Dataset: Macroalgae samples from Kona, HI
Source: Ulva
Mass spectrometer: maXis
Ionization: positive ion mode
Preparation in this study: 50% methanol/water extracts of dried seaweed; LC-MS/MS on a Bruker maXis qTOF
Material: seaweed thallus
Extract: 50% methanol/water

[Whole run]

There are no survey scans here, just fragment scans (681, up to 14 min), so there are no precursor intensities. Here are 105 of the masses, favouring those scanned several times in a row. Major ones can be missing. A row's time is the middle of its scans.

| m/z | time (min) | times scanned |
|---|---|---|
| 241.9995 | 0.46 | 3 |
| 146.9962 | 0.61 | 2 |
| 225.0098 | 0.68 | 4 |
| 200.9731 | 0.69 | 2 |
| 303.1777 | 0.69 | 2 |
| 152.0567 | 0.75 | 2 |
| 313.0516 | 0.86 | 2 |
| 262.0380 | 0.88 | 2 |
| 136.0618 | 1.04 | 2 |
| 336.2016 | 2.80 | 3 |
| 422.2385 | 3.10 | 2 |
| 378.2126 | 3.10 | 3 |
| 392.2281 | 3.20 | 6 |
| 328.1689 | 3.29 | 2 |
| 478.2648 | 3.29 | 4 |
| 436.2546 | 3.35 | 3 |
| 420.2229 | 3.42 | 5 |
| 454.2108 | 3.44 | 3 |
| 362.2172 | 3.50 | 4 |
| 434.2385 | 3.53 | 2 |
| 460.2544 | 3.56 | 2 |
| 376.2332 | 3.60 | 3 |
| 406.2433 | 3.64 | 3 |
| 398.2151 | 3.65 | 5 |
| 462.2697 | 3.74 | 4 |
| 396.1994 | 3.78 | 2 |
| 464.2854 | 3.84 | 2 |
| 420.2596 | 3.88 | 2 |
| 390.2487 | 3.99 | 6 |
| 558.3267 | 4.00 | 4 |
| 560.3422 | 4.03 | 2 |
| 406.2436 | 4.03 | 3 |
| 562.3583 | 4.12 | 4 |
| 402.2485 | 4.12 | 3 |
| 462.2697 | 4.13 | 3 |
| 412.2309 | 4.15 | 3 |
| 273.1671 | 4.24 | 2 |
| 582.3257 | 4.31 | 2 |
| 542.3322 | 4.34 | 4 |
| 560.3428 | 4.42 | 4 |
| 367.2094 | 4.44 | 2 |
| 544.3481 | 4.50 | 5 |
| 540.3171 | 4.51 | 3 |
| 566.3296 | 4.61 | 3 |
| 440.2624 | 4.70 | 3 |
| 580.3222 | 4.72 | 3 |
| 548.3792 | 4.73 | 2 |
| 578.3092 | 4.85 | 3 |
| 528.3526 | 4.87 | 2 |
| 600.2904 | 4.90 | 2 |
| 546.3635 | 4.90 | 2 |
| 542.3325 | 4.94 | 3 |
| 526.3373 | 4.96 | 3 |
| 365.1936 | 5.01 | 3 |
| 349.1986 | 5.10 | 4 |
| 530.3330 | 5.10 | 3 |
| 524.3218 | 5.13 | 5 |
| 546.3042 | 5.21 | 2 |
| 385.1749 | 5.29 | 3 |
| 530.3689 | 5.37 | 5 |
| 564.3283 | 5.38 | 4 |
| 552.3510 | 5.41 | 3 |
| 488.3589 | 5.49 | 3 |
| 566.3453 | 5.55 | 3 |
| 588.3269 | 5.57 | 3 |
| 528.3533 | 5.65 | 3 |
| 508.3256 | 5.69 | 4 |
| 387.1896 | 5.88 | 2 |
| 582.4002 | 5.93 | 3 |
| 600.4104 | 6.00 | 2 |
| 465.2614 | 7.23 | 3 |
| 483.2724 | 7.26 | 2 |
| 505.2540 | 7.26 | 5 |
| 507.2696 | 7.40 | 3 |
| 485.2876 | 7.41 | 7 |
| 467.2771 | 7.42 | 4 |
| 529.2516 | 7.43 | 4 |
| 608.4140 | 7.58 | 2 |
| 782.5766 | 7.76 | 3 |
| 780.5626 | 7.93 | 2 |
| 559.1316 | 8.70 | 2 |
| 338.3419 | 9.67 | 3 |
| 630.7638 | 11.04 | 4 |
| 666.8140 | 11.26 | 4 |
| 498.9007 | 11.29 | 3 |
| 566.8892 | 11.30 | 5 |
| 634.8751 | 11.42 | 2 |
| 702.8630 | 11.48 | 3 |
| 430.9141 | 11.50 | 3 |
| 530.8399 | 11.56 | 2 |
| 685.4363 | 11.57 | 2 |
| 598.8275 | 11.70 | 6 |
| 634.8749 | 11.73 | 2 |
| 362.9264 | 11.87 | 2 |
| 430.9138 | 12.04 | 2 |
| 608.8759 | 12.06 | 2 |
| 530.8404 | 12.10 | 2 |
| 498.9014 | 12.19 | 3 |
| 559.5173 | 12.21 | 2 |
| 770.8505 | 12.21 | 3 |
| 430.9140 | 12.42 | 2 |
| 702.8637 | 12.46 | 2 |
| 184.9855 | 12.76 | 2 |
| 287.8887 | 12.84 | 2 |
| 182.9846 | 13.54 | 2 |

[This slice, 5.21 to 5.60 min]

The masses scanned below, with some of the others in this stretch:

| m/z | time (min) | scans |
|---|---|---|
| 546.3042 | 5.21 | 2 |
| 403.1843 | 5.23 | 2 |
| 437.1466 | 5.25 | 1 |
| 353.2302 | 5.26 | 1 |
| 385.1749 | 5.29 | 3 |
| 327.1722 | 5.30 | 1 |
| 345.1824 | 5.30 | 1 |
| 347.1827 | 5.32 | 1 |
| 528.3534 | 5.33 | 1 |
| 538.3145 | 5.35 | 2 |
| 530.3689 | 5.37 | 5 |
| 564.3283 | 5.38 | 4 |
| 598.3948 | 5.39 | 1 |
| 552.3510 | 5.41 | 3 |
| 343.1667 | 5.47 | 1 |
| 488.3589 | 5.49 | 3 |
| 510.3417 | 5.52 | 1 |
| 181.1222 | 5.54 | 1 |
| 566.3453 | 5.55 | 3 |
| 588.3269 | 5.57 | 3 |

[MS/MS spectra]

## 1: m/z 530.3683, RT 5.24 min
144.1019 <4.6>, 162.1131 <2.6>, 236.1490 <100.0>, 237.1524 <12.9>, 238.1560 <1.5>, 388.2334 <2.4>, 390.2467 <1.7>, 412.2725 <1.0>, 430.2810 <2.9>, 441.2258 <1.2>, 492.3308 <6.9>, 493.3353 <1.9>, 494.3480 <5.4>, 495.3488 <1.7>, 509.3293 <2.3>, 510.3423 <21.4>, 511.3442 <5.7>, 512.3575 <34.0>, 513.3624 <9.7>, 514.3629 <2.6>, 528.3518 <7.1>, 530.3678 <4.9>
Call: C28H52NO8+; most likely C28H51NO8 as [M+H]+. No structure assigned. Confidence 0.96.
Assigned peaks:
- 144.1019 = C7H14NO2+
- 494.3480 = C28H48NO6+ loss of 2 H2O
- 512.3575 = C28H50NO7+ loss of H2O
- 530.3678 = precursor

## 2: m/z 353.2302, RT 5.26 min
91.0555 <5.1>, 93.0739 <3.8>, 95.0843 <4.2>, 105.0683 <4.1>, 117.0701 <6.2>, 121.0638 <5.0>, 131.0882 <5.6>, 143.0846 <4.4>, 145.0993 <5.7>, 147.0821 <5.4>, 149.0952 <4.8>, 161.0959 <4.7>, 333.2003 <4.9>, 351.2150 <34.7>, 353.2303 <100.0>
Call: Tentative composition C20H33O5+. Another ion of the same compound would help confirm this.

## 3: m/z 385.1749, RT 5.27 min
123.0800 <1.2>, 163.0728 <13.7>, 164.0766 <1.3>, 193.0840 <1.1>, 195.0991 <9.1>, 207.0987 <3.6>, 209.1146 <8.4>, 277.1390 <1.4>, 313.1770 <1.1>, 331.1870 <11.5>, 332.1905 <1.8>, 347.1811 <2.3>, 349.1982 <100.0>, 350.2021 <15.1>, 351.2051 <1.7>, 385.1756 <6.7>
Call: C18H31ClNaO5+; most likely C18H31ClO5 as [M+Na]+. No structure assigned. Confidence 0.94.
Assigned peaks:
- 163.0728 = C8H12NaO2+
- 195.0991 = C9H16NaO3+
- 209.1146 = C10H18NaO3+
- 349.1982 = C18H30NaO5+ loss of HCl
- 385.1756 = precursor

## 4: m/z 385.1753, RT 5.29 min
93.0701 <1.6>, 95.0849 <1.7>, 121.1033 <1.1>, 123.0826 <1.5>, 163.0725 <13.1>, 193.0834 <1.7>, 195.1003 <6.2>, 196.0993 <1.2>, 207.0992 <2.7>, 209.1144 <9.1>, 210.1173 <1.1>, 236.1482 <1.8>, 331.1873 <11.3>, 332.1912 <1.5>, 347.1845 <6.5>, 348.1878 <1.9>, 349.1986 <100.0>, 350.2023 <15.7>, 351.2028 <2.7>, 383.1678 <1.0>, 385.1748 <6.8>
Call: C18H31ClNaO5+; most likely C18H31ClO5 as [M+Na]+. No structure assigned. Confidence 0.93.
Assigned peaks:
- 163.0725 = C8H12NaO2+
- 209.1144 = C10H18NaO3+
- 349.1986 = C18H30NaO5+ loss of HCl

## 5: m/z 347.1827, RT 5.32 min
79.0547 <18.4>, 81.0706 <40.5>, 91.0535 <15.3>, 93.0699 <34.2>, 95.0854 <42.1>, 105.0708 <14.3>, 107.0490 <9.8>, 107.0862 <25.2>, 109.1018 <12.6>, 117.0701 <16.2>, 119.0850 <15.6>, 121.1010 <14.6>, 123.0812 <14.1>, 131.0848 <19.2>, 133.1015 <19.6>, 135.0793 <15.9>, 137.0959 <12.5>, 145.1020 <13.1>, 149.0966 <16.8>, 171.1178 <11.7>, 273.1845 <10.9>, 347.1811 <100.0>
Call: C18H28NaO5+; most likely C18H28O5 as [M+Na]+. No structure assigned. Confidence 0.75.
Assigned peaks:
- 79.0547 = C6H7+
- 81.0706 = C6H9+
- 91.0535 = C7H7+
- 93.0699 = C7H9+
- 95.0854 = C7H11+
- 105.0708 = C8H9+
- 107.0490 = C7H7O+
- 107.0862 = C8H11+
- 109.1018 = C8H13+
- 117.0701 = C9H9+
- 119.0850 = C9H11+
- 121.1010 = C9H13+
- 123.0812 = C8H11O+
- 131.0848 = C10H11+
- 133.1015 = C10H13+
- 137.0959 = C9H13O+
- 145.1020 = C11H13+
- 149.0966 = C10H13O+
- 273.1845 = C18H25O2+
- 347.1811 = precursor

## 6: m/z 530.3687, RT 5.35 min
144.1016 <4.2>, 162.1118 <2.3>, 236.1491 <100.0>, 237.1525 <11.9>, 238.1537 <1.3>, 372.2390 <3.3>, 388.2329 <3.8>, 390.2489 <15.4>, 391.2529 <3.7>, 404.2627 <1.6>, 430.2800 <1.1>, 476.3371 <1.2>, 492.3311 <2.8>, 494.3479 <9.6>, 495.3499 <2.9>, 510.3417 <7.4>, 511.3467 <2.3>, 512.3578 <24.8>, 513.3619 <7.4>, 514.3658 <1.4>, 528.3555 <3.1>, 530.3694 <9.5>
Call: C28H52NO8+; most likely C28H51NO8 as [M+H]+. No structure assigned. Confidence 0.98.
Assigned peaks:
- 144.1016 = C7H14NO2+
- 390.2489 = C19H36NO7+
- 494.3479 = C28H48NO6+ loss of 2 H2O
- 512.3578 = C28H50NO7+ loss of H2O
- 530.3694 = precursor

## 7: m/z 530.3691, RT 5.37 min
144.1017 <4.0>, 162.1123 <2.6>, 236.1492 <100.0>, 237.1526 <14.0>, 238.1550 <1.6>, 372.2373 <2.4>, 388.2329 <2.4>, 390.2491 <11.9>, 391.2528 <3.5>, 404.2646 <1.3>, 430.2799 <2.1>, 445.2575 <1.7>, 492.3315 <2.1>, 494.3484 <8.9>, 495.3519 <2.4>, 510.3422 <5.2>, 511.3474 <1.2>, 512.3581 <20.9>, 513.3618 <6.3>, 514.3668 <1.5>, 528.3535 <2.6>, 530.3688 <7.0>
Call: C28H52NO8+; most likely C28H51NO8 as [M+H]+. No structure assigned. Confidence 0.98.
Assigned peaks:
- 144.1017 = C7H14NO2+
- 390.2491 = C19H36NO7+
- 494.3484 = C28H48NO6+ loss of 2 H2O
- 512.3581 = C28H50NO7+ loss of H2O
- 530.3688 = precursor

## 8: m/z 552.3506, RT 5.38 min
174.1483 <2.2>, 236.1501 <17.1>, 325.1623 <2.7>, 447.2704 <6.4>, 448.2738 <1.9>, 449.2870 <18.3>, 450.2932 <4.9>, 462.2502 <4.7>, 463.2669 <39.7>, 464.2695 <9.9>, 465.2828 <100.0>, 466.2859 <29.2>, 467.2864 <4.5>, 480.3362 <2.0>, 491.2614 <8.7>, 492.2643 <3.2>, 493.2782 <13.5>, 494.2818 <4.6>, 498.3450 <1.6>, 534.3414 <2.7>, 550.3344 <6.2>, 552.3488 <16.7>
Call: Appears at about the same time as scan 1, and together they fit one molecule, C28H51NO8, as [M+H]+ there and [M+Na]+ here. That would make the ion C28H51NNaO8+.
Assigned peaks:
- 447.2704 = C24H40NaO6+
- 449.2870 = C24H42NaO6+
- 463.2669 = C24H40NaO7+ loss of C4H11NO
- 493.2782 = C25H42NaO8+ loss of C3H9N
- 552.3488 = precursor

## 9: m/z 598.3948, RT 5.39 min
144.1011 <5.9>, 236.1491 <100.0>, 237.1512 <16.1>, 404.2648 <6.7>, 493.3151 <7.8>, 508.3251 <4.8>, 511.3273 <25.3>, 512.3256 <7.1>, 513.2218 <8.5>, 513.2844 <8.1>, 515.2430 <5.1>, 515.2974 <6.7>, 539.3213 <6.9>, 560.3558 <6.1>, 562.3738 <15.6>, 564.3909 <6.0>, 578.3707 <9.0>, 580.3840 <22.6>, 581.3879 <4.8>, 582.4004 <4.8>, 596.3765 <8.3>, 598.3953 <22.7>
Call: Tentative composition C32H56NO9+. Confidence 0.57.
Assigned peaks:
- 144.1011 = C7H14NO2+
- 404.2648 = C20H38NO7+
- 493.3151 = C28H45O7+
- 508.3251 = C28H46NO7+ loss of C4H10O2
- 511.3273 = C28H47O8+ loss of C4H9NO
- 539.3213 = C29H47O9+ loss of C3H9N
- 562.3738 = C32H52NO7+ loss of 2 H2O
- 580.3840 = C32H54NO8+ loss of H2O
- 598.3953 = precursor

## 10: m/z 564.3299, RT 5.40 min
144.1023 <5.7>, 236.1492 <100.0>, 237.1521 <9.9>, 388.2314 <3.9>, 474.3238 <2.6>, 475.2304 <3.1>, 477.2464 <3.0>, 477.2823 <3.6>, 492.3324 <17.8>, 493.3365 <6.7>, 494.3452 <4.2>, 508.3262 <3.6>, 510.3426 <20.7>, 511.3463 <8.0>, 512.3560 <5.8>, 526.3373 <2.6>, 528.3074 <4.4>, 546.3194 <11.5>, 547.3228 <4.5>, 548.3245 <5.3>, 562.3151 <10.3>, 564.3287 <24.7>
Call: Losses from the precursor: H2O to 546.3194. Fragments with one fitting formula: 144.1023 C7H14NO2+. Formula: undetermined. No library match.

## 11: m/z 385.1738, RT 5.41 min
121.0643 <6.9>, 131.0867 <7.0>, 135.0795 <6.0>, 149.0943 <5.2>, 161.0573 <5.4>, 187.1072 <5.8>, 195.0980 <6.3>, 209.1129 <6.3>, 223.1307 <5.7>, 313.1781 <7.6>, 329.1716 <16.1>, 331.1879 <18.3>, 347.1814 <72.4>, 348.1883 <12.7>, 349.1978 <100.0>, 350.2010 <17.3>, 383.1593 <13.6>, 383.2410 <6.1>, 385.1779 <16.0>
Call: Tentative composition C18H31ClNaO5+. This scan alone may not settle the call.

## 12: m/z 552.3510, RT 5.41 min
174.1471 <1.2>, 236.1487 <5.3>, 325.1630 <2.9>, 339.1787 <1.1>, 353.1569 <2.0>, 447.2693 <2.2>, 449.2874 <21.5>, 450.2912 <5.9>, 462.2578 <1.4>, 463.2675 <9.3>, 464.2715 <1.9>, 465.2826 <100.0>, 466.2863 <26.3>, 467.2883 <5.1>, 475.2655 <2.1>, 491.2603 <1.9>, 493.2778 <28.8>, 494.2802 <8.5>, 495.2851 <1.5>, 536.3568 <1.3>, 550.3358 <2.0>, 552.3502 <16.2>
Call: Elutes with scan 1, and together they fit one molecule, C28H51NO8, as [M+H]+ there and [M+Na]+ here. That would make the ion C28H51NNaO8+.
Assigned peaks:
- 449.2874 = C24H42NaO6+
- 463.2675 = C24H40NaO7+ loss of C4H11NO
- 493.2778 = C25H42NaO8+ loss of C3H9N
- 552.3502 = precursor

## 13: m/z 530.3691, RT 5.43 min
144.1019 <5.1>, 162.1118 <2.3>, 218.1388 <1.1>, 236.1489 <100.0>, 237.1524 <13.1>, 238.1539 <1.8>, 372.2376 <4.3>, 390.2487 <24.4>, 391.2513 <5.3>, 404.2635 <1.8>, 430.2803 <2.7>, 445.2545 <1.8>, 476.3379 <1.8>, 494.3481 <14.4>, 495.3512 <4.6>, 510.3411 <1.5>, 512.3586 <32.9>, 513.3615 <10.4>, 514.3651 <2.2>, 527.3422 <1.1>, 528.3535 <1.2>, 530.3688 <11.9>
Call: C28H52NO8+; most likely C28H51NO8 as [M+H]+. No structure assigned. Confidence 0.98.
Assigned peaks:
- 144.1019 = C7H14NO2+
- 372.2376 = C19H34NO6+
- 390.2487 = C19H36NO7+
- 494.3481 = C28H48NO6+ loss of 2 H2O
- 512.3586 = C28H50NO7+ loss of H2O
- 530.3688 = precursor

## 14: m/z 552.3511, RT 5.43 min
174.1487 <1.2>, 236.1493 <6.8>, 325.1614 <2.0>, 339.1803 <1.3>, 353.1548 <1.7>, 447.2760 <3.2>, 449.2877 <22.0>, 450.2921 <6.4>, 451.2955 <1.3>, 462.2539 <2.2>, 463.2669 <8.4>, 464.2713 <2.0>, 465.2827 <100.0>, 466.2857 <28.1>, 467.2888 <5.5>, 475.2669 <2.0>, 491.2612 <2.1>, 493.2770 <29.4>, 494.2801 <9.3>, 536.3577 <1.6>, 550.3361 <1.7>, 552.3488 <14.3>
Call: Elutes with scan 1, and together they fit one molecule, C28H51NO8, as [M+H]+ there and [M+Na]+ here. That would make the ion C28H51NNaO8+.
Assigned peaks:
- 463.2669 = C24H40NaO7+ loss of C4H11NO
- 493.2770 = C25H42NaO8+ loss of C3H9N
- 552.3488 = precursor

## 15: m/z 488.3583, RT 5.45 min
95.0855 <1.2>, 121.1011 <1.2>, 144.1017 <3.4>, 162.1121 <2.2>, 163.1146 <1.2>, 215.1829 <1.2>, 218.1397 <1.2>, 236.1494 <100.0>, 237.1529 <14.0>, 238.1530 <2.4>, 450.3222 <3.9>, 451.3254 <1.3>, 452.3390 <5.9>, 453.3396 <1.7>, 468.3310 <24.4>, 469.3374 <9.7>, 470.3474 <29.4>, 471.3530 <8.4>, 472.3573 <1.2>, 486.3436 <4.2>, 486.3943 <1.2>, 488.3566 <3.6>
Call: Tentative composition C26H50NO7+. Confidence 0.66.
Assigned peaks:
- 452.3390 = C26H46NO5+ loss of 2 H2O
- 470.3474 = C26H48NO6+ loss of H2O
- 488.3566 = precursor

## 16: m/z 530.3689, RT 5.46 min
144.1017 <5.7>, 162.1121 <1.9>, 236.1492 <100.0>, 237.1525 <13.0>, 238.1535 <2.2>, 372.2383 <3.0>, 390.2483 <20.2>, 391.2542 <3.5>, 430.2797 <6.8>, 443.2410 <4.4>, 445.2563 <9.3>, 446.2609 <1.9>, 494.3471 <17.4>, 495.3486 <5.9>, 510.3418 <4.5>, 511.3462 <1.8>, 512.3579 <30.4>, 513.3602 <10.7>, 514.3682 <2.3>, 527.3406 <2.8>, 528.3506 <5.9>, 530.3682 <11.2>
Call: C28H52NO8+; most likely C28H51NO8 as [M+H]+. No structure assigned. Confidence 0.97.
Assigned peaks:
- 144.1017 = C7H14NO2+
- 390.2483 = C19H36NO7+
- 430.2797 = C22H40NO7+
- 494.3471 = C28H48NO6+ loss of 2 H2O
- 512.3579 = C28H50NO7+ loss of H2O
- 530.3682 = precursor

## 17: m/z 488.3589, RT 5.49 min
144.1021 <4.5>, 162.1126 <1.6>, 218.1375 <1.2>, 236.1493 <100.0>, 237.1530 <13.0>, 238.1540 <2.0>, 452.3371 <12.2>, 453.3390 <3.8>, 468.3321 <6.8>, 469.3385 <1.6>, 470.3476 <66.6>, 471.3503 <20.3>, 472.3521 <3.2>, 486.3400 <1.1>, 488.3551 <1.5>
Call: Tentative composition C26H50NO7+. Confidence 0.66.
Assigned peaks:
- 144.1021 = C7H14NO2+
- 452.3371 = C26H46NO5+ loss of 2 H2O
- 470.3476 = C26H48NO6+ loss of H2O
- 488.3551 = precursor

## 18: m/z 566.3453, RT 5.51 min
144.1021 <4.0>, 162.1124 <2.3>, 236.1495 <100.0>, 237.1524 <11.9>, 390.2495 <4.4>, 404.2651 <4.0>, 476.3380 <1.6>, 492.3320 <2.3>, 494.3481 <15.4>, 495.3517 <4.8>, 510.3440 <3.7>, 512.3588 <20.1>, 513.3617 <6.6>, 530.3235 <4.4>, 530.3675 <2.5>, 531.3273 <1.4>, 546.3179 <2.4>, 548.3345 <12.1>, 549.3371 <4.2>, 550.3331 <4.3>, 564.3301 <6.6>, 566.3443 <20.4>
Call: Losses from the precursor: H2O to 548.3345. Ranked ion formulas (unconfirmed): C29H53KNO7+, score 0.37. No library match.

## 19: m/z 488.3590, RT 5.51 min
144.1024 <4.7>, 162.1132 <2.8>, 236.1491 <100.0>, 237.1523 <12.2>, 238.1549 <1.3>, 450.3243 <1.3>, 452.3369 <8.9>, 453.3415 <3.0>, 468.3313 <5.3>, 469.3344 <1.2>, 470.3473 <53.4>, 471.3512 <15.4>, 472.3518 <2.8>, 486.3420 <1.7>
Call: Tentative composition C26H50NO7+. Confidence 0.66.
Assigned peaks:
- 144.1024 = C7H14NO2+
- 452.3369 = C26H46NO5+ loss of 2 H2O
- 470.3473 = C26H48NO6+ loss of H2O

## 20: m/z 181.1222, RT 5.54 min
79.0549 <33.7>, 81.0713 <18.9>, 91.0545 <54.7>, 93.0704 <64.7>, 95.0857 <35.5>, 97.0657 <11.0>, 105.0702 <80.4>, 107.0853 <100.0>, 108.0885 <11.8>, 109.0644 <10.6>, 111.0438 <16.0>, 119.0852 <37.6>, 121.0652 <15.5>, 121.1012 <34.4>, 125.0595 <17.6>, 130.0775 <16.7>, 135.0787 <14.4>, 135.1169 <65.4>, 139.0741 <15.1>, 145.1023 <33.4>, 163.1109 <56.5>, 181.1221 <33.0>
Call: C11H17O2+; most likely C11H16O2 as [M+H]+. No structure assigned. Confidence 0.98.
Structure candidates for C11H16O2 [M+H]+, most likely first:
- 0.14 Dihydroactinidiolide, CC1(C)CCCC2(C)OC(=O)C=C12
- 0.86 not listed
Assigned peaks:
- 79.0549 = C6H7+
- 91.0545 = C7H7+ loss of C4H10O2
- 93.0704 = C7H9+ loss of C4H8O2
- 95.0857 = C7H11+ loss of C4H6O2
- 97.0657 = C6H9O+ loss of C5H8O
- 105.0702 = C8H9+ loss of C3H8O2
- 107.0853 = C8H11+ loss of C3H6O2
- 109.0644 = C7H9O+ loss of C4H8O
- 111.0438 = C6H7O2+ loss of C5H10
- 119.0852 = C9H11+ loss of C2H6O2
- 121.0652 = C8H9O+ loss of C3H8O
- 121.1012 = C9H13+ loss of C2H4O2
- 125.0595 = C7H9O2+ loss of C4H8
- 130.0775 = C10H10+•
- 135.1169 = C10H15+ loss of CH2O2
- 163.1109 = C11H15O+ loss of H2O
- 181.1221 = precursor

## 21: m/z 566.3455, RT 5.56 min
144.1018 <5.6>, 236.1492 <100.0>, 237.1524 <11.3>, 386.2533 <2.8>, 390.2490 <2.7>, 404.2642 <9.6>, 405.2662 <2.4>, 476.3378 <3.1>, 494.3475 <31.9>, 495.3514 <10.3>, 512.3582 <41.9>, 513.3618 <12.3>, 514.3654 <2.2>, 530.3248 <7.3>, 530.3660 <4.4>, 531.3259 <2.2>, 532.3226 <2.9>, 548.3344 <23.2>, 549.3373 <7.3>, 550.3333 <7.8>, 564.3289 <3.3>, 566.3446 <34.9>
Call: Losses from the precursor: H2O to 548.3344. Fragments with one fitting formula: 144.1018 C7H14NO2+. Formula: undetermined. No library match.

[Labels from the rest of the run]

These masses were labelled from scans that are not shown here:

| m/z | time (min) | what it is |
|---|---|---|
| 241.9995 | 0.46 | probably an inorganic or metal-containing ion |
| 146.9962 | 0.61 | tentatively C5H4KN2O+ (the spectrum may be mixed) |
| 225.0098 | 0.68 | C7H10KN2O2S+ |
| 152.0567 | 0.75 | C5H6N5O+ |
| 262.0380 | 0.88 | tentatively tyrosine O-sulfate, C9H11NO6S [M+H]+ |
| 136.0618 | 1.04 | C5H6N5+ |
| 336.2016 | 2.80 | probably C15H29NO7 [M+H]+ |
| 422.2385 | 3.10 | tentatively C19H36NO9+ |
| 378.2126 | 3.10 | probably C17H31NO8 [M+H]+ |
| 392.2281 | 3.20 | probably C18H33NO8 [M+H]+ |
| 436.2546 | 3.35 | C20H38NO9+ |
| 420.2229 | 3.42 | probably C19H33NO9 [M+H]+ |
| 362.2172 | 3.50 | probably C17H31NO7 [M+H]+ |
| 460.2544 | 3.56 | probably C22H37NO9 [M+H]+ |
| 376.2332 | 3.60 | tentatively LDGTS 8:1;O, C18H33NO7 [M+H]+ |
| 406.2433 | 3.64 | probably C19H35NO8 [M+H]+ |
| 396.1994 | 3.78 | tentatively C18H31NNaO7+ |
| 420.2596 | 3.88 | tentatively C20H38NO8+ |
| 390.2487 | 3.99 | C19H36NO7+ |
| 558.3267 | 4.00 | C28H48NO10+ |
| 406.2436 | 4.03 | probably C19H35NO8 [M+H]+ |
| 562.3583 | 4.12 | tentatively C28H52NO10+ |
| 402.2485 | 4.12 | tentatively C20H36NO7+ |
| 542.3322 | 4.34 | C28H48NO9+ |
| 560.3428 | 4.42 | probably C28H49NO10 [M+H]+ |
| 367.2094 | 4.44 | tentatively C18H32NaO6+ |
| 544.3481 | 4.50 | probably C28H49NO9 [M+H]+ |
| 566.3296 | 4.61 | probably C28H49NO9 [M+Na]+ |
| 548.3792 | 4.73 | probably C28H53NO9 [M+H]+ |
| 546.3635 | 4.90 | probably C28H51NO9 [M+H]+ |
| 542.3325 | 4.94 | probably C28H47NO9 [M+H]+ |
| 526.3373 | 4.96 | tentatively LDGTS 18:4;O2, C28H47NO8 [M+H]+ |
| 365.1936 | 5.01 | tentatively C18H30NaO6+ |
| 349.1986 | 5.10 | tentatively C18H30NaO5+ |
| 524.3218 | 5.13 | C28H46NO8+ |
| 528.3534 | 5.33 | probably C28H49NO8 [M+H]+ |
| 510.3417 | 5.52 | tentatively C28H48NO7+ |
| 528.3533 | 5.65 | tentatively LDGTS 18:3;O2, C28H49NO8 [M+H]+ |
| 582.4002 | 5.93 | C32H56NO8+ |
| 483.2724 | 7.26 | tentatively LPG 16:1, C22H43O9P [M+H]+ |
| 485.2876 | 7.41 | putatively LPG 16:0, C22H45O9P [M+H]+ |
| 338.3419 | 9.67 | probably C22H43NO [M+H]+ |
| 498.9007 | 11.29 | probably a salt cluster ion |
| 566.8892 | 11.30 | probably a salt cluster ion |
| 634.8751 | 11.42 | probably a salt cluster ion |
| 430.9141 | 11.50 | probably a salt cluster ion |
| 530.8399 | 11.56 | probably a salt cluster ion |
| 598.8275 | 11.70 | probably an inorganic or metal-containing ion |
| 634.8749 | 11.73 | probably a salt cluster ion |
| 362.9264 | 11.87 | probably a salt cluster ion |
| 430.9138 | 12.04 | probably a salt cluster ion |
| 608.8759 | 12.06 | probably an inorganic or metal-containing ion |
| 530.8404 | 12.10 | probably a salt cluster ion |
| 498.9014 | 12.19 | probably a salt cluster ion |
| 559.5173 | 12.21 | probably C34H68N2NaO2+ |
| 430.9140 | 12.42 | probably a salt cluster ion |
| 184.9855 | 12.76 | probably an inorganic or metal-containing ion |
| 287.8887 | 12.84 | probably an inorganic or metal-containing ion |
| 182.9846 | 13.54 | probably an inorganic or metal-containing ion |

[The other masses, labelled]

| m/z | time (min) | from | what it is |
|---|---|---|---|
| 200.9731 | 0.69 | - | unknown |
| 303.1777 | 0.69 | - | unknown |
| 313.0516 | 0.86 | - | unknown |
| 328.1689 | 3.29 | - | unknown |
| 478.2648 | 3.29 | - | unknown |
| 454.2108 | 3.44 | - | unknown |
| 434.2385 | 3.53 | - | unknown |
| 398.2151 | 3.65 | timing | probably [M+Na]+ of the molecule that gives 376.2332 (tentatively LDGTS 8:1;O) |
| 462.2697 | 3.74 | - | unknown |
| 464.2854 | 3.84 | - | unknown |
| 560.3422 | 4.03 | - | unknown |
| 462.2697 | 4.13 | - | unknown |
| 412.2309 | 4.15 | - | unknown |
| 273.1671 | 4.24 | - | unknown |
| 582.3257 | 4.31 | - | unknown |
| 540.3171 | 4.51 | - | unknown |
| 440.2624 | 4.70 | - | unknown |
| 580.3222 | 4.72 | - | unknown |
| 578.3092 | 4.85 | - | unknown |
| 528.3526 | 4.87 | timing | probably [M+H-H2O]+ of the molecule that gives 546.3635 (C28H51NO9) |
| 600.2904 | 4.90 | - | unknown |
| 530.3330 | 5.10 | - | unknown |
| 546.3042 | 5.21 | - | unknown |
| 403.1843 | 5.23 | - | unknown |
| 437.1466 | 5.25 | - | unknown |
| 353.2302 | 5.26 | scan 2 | tentatively C20H33O5+ |
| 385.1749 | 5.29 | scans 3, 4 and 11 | probably C18H31ClO5 [M+Na]+ |
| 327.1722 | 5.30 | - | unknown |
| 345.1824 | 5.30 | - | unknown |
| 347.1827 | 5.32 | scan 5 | probably C18H28O5 [M+Na]+ |
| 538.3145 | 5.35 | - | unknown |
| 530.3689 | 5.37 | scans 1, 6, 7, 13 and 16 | probably C28H51NO8 [M+H]+ |
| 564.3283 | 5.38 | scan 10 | unknown |
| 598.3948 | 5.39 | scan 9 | tentatively C32H56NO9+ |
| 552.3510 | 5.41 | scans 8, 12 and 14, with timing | probably [M+Na]+ of the molecule that gives 530.3689 (C28H51NO8) |
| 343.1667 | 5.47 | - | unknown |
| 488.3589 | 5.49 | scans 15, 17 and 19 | tentatively C26H50NO7+ |
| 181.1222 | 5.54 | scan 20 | probably C11H16O2 [M+H]+ |
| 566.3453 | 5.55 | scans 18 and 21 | unknown |
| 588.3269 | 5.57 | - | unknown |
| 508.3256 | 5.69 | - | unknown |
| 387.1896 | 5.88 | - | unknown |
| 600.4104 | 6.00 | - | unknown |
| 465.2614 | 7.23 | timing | probably [M+H-H2O]+ of the molecule that gives 483.2724 (tentatively LPG 16:1) |
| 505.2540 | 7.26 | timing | probably [M+Na]+ of the molecule that gives 483.2724 (tentatively LPG 16:1) |
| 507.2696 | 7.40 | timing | probably [M+Na]+ of the molecule that gives 485.2876 (putatively LPG 16:0) |
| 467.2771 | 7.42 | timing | probably [M+H-H2O]+ of the molecule that gives 485.2876 (putatively LPG 16:0) |
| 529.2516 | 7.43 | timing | probably [M+2Na-H]+ of the molecule that gives 485.2876 (putatively LPG 16:0) |
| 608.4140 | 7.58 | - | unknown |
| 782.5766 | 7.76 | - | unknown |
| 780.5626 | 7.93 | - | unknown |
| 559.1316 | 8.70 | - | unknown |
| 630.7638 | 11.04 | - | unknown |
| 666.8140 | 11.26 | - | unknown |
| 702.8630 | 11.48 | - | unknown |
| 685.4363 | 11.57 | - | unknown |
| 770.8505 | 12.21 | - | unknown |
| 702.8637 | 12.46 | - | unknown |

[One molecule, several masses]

- At 3.60 min, 2 masses probably come from one molecule, tentatively LDGTS 8:1;O (C18H33NO7): 376.2332 [M+H]+ and 398.2151 [M+Na]+.
- At 4.90 min, 2 masses probably come from one molecule, C28H51NO9: 546.3635 [M+H]+ and 528.3526 [M+H-H2O]+.
- At 5.37 min, 2 masses probably come from one molecule, C28H51NO8: 530.3689 [M+H]+ and 552.3510 [M+Na]+.
- At 7.26 min, 3 masses probably come from one molecule, tentatively LPG 16:1 (C22H43O9P): 483.2724 [M+H]+, 505.2540 [M+Na]+ and 465.2614 [M+H-H2O]+.
- At 7.41 min, 4 masses probably come from one molecule, putatively LPG 16:0 (C22H45O9P): 485.2876 [M+H]+, 507.2696 [M+Na]+, 467.2771 [M+H-H2O]+ and 529.2516 [M+2Na-H]+.